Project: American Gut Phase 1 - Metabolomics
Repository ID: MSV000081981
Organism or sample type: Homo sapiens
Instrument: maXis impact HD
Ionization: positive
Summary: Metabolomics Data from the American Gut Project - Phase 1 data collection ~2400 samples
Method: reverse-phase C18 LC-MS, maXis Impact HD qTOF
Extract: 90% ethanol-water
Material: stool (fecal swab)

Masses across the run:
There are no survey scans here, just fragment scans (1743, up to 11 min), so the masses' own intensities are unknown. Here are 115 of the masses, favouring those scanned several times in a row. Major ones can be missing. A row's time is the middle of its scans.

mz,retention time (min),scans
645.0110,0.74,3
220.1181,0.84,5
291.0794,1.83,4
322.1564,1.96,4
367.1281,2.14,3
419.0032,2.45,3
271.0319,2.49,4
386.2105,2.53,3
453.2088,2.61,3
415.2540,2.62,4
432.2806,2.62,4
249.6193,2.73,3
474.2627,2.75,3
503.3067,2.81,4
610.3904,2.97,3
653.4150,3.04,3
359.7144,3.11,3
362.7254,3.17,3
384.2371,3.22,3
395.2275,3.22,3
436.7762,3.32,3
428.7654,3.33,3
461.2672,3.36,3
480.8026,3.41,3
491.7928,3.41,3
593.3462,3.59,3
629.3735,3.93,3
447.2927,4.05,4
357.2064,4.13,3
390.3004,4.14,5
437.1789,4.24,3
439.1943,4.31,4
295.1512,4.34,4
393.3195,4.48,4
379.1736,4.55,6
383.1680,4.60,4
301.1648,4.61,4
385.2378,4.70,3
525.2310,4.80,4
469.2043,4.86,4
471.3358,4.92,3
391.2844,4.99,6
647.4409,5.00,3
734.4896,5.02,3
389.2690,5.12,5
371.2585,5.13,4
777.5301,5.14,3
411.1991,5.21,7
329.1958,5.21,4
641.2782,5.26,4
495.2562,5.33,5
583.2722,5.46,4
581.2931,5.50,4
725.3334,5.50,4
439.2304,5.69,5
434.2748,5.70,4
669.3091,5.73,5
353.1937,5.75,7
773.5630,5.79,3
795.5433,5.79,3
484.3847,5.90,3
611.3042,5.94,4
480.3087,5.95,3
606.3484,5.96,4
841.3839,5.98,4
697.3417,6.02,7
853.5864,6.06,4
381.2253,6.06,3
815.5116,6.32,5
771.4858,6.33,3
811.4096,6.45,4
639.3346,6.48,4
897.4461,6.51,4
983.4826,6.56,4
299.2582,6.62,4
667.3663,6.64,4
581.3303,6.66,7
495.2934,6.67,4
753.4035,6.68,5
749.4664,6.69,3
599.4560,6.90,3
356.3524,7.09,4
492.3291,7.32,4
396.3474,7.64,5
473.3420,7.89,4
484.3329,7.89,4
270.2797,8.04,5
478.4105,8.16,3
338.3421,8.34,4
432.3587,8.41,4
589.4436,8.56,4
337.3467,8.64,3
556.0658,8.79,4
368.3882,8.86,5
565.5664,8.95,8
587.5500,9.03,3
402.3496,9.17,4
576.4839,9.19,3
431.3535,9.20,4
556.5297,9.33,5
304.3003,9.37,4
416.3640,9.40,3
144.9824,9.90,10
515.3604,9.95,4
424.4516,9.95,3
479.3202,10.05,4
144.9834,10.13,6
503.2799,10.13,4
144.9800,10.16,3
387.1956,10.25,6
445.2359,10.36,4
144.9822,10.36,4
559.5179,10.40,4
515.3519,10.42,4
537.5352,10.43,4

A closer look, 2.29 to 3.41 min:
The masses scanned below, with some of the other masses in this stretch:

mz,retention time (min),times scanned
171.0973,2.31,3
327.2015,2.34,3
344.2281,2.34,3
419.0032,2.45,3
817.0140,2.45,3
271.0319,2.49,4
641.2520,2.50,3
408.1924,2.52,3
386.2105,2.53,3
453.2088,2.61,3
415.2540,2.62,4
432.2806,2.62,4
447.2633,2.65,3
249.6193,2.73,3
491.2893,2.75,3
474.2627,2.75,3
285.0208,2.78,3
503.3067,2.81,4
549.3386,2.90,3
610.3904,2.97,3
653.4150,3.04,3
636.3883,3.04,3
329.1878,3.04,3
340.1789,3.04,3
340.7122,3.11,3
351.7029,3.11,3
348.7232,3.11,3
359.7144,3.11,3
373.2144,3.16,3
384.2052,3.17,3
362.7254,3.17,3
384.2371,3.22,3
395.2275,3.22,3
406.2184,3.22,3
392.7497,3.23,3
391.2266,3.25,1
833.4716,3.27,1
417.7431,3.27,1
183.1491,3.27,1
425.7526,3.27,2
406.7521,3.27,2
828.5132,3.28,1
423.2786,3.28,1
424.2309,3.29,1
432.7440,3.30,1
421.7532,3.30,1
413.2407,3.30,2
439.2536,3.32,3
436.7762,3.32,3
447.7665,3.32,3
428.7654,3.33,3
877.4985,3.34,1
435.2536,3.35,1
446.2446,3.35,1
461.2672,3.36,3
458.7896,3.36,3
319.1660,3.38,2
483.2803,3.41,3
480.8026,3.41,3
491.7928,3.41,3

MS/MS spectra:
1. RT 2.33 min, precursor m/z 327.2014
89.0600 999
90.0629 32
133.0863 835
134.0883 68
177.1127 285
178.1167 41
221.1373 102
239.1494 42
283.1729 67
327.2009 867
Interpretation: Ion formula C14H31O8+; adduct and structure open.
Fragment ions: 327.2009 C14H31O8+ precursor | 239.1494 C10H23O6+ (C4H8O2 lost) | 177.1127 C8H17O4+ | 89.0600 C4H9O2+

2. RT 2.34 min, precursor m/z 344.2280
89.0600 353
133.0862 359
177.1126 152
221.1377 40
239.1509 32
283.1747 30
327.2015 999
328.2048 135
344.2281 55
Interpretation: C14H30O8, seen as [M+NH4]+; assigned to heptaethylene glycol, OCCOCCOCCOCCOCCOCCOCCO. Likely class: Organooxygen compounds.
Chance of each structure for C14H30O8 [M+NH4]+: heptaethylene glycol, OCCOCCOCCOCCOCCOCCOCCO: 0.97 | something else: 0.03
Fragment ions: 344.2281 C14H34NO8+ precursor | 327.2015 C14H31O8+ (NH3 lost) | 177.1126 C8H17O4+ from *CCOCCOCCOCCO | 89.0600 C4H9O2+ from *CCOCCO

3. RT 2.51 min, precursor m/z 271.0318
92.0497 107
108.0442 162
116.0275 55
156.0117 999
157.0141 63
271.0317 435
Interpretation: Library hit: sulfamethizole; C9H10N4O2S2; [M+H]+; Cc1nnc(NS(=O)(=O)c2ccc(N)cc2)s1. Belongs to Benzenoids > Benzene and substituted derivatives.
Fragment ions: 271.0317 C9H11N4O2S2+ precursor | 156.0117 C6H6NO2S+ from *S(=O)(=O)c1ccc(N)cc1 | 116.0275 C3H6N3S+ | 108.0442 C6H6NO+ | 92.0497 C6H6N+ from *c1ccc(N)cc1

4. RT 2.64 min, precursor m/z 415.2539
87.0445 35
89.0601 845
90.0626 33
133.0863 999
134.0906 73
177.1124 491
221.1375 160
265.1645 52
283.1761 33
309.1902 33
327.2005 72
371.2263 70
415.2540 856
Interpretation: Level 2: Nonaethylene glycol | C18H38O10 | [M+H]+ | C(COCCOCCOCCO)OCCOCCOCCOCCOCCO. Compound class: Organooxygen compounds.
Fragment ions: 415.2540 C18H39O10+ precursor | 371.2263 C16H35O9+ (C2H4O lost) | 327.2005 C14H31O8+ from *OCCOCCOCCOCCOCCOCCOCCO | 309.1902 C14H29O7+ from *CCOCCOCCOCCOCCOCCOCCO | 283.1761 C12H27O7+ from *OCCOCCOCCOCCOCCOCCO | 265.1645 C12H25O6+ from *CCOCCOCCOCCOCCOCCO | 221.1375 C10H21O5+ from *CCOCCOCCOCCOCCO | 177.1124 C8H17O4+ from *CCOCCOCCOCCO | 89.0601 C4H9O2+ from *CCOCCO | 87.0445 C4H7O2+

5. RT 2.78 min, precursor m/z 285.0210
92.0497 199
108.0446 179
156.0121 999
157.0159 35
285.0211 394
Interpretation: C10H9ClN4O2S, seen as [M+H]+. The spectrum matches Sulfachloropyridazine, Nc1ccc(S(=O)(=O)Nc2ccc(Cl)nn2)cc1 (MSI level 2). Ambiguous: Sulfaclozine (Nc1ccc(S(=O)(=O)Nc2cncc(Cl)n2)cc1) fits too.
Fragment ions: 285.0211 C10H10ClN4O2S+ precursor | 156.0121 C6H6NO2S+ | 108.0446 C6H6NO+ | 92.0497 C6H6N+

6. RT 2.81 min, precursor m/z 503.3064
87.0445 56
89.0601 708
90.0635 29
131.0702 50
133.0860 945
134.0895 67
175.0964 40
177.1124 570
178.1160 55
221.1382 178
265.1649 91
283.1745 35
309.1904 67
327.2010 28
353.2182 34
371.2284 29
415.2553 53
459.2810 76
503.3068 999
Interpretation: Level 2: undecaethylene glycol | C22H46O12 | [M+H]+ | OCCOCCOCCOCCOCCOCCOCCOCCOCCOCCOCCO.
Fragment ions: 503.3068 C22H47O12+ precursor | 459.2810 C20H43O11+ (C2H4O lost) | 327.2010 C14H31O8+ from *OCCOCCOCCOCCOCCOCCOCCO | 283.1745 C12H27O7+ from *OCCOCCOCCOCCOCCOCCO | 265.1649 C12H25O6+ from *CCOCCOCCOCCOCCOCCO | 221.1382 C10H21O5+ from *CCOCCOCCOCCOCCO | 177.1124 C8H17O4+ from *CCOCCOCCOCCO | 175.0964 C8H15O4+ | 131.0702 C6H11O3+ | 89.0601 C4H9O2+ from *CCOCCO | 87.0445 C4H7O2+

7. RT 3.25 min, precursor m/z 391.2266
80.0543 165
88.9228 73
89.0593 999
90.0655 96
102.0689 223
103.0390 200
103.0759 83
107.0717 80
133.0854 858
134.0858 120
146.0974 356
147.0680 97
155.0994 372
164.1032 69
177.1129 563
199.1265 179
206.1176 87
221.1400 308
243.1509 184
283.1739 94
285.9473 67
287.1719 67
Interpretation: Likely magnesium adduct ion: MgC14H36N2O7Na+.

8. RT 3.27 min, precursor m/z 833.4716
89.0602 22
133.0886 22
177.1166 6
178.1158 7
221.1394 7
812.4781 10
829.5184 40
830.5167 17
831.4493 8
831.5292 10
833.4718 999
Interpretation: Tentative composition C36H74NaO19+. Another ion of the same compound would help confirm this.

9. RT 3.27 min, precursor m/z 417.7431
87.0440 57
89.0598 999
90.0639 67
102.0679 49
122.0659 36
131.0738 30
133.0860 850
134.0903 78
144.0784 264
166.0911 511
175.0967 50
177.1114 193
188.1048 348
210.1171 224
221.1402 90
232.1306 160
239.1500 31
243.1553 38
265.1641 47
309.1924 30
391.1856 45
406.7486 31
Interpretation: By mass alone: 89.0598 C4H9O2+, 87.0440 C4H7O2+. Possible markers: 89.0598 (polyethylene glycol unit).

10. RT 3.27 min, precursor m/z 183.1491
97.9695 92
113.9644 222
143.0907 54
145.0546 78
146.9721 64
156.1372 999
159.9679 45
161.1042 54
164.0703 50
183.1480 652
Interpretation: Ion formula C10H19N2O+; adduct and structure open. A better scan would help confirm this.

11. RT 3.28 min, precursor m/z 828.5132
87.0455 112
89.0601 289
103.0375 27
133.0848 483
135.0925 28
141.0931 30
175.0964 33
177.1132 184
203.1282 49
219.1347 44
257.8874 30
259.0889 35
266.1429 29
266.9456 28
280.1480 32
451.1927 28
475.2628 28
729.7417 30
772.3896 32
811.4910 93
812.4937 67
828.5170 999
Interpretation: Tentative composition C36H78NO19+. A better scan would help confirm this.

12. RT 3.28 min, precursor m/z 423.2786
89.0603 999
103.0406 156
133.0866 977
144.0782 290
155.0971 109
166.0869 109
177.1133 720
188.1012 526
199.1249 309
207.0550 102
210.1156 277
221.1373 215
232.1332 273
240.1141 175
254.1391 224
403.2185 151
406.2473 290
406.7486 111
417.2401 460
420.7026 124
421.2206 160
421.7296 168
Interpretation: By mass alone: 89.0603 C4H9O2+. Possible markers: 89.0603 (polyethylene glycol unit).

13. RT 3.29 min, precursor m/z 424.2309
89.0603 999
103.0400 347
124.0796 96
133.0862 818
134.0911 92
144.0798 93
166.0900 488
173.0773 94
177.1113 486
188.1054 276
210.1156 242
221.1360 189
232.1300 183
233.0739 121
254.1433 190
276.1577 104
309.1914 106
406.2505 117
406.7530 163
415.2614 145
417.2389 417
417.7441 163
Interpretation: Likely magnesium adduct ion: MgC16H37N4O5Cl+.

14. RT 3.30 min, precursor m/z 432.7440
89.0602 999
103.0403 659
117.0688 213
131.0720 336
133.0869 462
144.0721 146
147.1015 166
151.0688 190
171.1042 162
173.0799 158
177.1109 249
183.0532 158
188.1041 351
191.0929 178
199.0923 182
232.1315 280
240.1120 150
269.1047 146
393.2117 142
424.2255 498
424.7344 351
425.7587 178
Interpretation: By mass alone: 89.0602 C4H9O2+. Possible markers: 89.0602 (polyethylene glycol unit).

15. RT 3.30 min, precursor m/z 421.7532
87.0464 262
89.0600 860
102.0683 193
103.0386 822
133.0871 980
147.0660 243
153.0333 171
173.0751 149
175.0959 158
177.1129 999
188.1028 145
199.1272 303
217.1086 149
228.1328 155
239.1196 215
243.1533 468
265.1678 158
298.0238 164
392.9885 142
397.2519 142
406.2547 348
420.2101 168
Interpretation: By mass alone: 103.0386 C4H7O3+, 89.0600 C4H9O2+. Possible markers: 89.0600 (polyethylene glycol unit).

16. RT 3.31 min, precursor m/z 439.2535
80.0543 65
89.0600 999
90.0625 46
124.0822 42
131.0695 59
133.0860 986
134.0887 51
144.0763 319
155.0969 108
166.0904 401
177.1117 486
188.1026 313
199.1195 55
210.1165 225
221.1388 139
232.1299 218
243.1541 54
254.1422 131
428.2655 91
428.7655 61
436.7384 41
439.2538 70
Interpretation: Tentative composition C20H39O10+. Another ion of the same compound would help confirm this.
Fragment ions: 439.2538 C20H39O10+ precursor | 221.1388 C10H21O5+ | 177.1117 C8H17O4+ | 131.0695 C6H11O3+ | 89.0600 C4H9O2+

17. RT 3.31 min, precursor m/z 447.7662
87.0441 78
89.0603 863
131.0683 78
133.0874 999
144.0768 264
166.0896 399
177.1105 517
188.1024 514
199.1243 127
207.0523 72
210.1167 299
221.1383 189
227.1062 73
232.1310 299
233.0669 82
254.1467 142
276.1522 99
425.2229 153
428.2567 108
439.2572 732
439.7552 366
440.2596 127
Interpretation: By mass alone: 89.0603 C4H9O2+, 87.0441 C4H7O2+. Possible markers: 89.0603 (polyethylene glycol unit).

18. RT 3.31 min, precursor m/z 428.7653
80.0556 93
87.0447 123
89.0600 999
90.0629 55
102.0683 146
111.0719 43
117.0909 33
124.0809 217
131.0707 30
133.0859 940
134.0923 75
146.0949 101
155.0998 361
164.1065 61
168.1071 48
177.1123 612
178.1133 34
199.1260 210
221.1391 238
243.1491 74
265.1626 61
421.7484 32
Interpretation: By mass alone: 89.0600 C4H9O2+, 87.0447 C4H7O2+. Possible markers: 89.0600 (polyethylene glycol unit).

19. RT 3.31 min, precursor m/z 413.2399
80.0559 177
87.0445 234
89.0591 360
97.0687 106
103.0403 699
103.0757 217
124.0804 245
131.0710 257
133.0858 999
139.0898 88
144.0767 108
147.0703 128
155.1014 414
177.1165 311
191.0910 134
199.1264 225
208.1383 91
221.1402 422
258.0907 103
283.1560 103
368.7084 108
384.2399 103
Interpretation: Tentative composition C18H37O10+. A better scan would help confirm this.

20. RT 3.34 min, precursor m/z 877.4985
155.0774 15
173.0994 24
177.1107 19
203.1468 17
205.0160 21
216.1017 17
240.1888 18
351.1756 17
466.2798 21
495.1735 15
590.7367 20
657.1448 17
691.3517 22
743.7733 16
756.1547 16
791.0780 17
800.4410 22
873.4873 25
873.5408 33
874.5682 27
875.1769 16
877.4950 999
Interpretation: Tentative composition C38H78NaO20+. Another ion of the same compound would help confirm this.

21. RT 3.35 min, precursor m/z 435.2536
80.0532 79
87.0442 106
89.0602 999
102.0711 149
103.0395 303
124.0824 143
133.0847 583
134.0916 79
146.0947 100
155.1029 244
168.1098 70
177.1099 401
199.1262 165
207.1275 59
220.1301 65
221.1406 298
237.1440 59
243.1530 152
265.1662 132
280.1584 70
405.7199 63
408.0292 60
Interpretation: By mass alone: 103.0395 C4H7O3+, 89.0602 C4H9O2+, 87.0442 C4H7O2+. Possible markers: 89.0602 (polyethylene glycol unit).

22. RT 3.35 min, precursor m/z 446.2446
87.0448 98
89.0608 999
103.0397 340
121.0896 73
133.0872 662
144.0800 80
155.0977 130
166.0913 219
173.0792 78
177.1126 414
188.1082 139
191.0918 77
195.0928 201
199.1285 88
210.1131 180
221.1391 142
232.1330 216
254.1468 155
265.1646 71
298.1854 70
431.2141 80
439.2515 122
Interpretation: Likely magnesium adduct ion: MgC14H38N4O10+.

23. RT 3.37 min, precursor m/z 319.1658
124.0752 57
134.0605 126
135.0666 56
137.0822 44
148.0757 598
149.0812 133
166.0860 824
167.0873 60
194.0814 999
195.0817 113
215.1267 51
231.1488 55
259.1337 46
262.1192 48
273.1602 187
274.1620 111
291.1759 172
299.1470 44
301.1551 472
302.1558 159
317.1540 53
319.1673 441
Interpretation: C17H23N2O4+; most likely C17H22N2O4 as [M+H]+. No structure assigned.
Fragment ions: 319.1673 C17H23N2O4+ precursor | 301.1551 C17H21N2O3+ (H2O lost) | 273.1602 C16H21N2O2+ (CH2O2 lost) | 259.1337 C16H19O3+ (CH4N2O lost) | 231.1488 C14H19N2O+ (C3H4O3 lost) | 195.0817 C14H11O+ | 194.0814 C10H12NO3+ | 166.0860 C9H12NO2+ | 148.0757 C9H10NO+ | 134.0605 C8H8NO+ | 124.0752 C7H10NO+

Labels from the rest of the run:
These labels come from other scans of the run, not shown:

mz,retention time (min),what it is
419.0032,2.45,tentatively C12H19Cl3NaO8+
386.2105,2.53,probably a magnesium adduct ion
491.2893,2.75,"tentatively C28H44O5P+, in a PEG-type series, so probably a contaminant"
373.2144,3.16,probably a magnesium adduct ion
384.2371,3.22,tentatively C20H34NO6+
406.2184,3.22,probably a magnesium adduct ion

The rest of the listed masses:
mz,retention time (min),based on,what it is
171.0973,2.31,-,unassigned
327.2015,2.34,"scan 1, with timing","probably [M+H]+ of the molecule that gives 344.2281 (heptaethylene glycol), usually a lab contaminant"
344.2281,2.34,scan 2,"heptaethylene glycol, C14H30O8 [M+NH4]+, usually a lab contaminant"
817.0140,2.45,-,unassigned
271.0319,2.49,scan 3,"putatively sulfamethizole, C9H10N4O2S2 [M+H]+, often an added standard"
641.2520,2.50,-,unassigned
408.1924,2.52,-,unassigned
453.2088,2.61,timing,"probably [M+K]+ of the molecule that gives 415.2540 (putatively Nonaethylene glycol), usually a lab contaminant"
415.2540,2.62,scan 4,"putatively Nonaethylene glycol, C18H38O10 [M+H]+, usually a lab contaminant"
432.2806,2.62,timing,"probably [M+NH4]+ of the molecule that gives 415.2540 (putatively Nonaethylene glycol), usually a lab contaminant"
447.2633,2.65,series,"likely a PEG-type polymer or detergent, in a series with steps of C2H4O"
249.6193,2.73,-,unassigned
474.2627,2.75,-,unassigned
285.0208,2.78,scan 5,"putatively Sulfachloropyridazine or an isomer, C10H9ClN4O2S [M+H]+, often an added standard"
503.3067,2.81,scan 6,"putatively undecaethylene glycol, C22H46O12 [M+H]+, usually a lab contaminant"
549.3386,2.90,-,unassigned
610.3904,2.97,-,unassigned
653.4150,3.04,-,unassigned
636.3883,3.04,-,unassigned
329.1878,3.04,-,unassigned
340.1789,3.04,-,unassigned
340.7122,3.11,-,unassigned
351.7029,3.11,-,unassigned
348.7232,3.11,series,"likely a PEG-type polymer or detergent, in a series with steps of C2H4O"
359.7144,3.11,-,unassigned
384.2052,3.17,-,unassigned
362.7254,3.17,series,"likely a PEG-type polymer or detergent, in a series with steps of C2H4O"
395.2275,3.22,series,"likely a PEG-type polymer or detergent, in a series with steps of C2H4O"
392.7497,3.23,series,"likely a PEG-type polymer or detergent, in a series with steps of C2H4O"
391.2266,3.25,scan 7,"probably a magnesium adduct ion, in a PEG-type series, so probably a contaminant"
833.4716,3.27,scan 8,tentatively C36H74NaO19+
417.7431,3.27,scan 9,unassigned
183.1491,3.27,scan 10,probably C10H19N2O+
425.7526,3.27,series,"likely a PEG-type polymer or detergent, in a series with steps of C2H4O"
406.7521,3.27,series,"likely a PEG-type polymer or detergent, in a series with steps of C2H4O"
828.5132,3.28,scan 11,tentatively C36H78NO19+
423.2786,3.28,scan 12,unassigned
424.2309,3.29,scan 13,"probably a magnesium adduct ion, in a PEG-type series, so probably a contaminant"
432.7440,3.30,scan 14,unassigned
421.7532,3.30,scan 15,unassigned
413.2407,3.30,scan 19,"tentatively C18H37O10+, in a PEG-type series, so probably a contaminant"
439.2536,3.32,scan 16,"tentatively C20H39O10+, in a PEG-type series, so probably a contaminant"
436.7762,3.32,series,"likely a PEG-type polymer or detergent, in a series with steps of C2H4O"
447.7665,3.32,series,"likely a PEG-type polymer or detergent, in a series with steps of C2H4O"
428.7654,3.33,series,"likely a PEG-type polymer or detergent, in a series with steps of C2H4O"
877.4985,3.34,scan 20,tentatively C38H78NaO20+
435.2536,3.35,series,"likely a PEG-type polymer or detergent, in a series with steps of C2H4O"
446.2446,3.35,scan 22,"probably a magnesium adduct ion, in a PEG-type series, so probably a contaminant"
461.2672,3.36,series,"likely a PEG-type polymer or detergent, in a series with steps of C2H4O"
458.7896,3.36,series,"likely a PEG-type polymer or detergent, in a series with steps of C2H4O"
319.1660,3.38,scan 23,probably C17H22N2O4 [M+H]+
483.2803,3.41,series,"likely a PEG-type polymer or detergent, in a series with steps of C2H4O"
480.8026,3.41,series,"likely a PEG-type polymer or detergent, in a series with steps of C2H4O"
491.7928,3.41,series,"likely a PEG-type polymer or detergent, in a series with steps of C2H4O"

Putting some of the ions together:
- At 2.34 min, 2 masses probably come from one molecule, heptaethylene glycol (C14H30O8), usually a lab contaminant: 344.2281 [M+NH4]+ and 327.2015 [M+H]+.
- At 2.62 min, 3 masses probably come from one molecule, putatively Nonaethylene glycol (C18H38O10), usually a lab contaminant: 415.2540 [M+H]+, 432.2806 [M+NH4]+ and 453.2088 [M+K]+.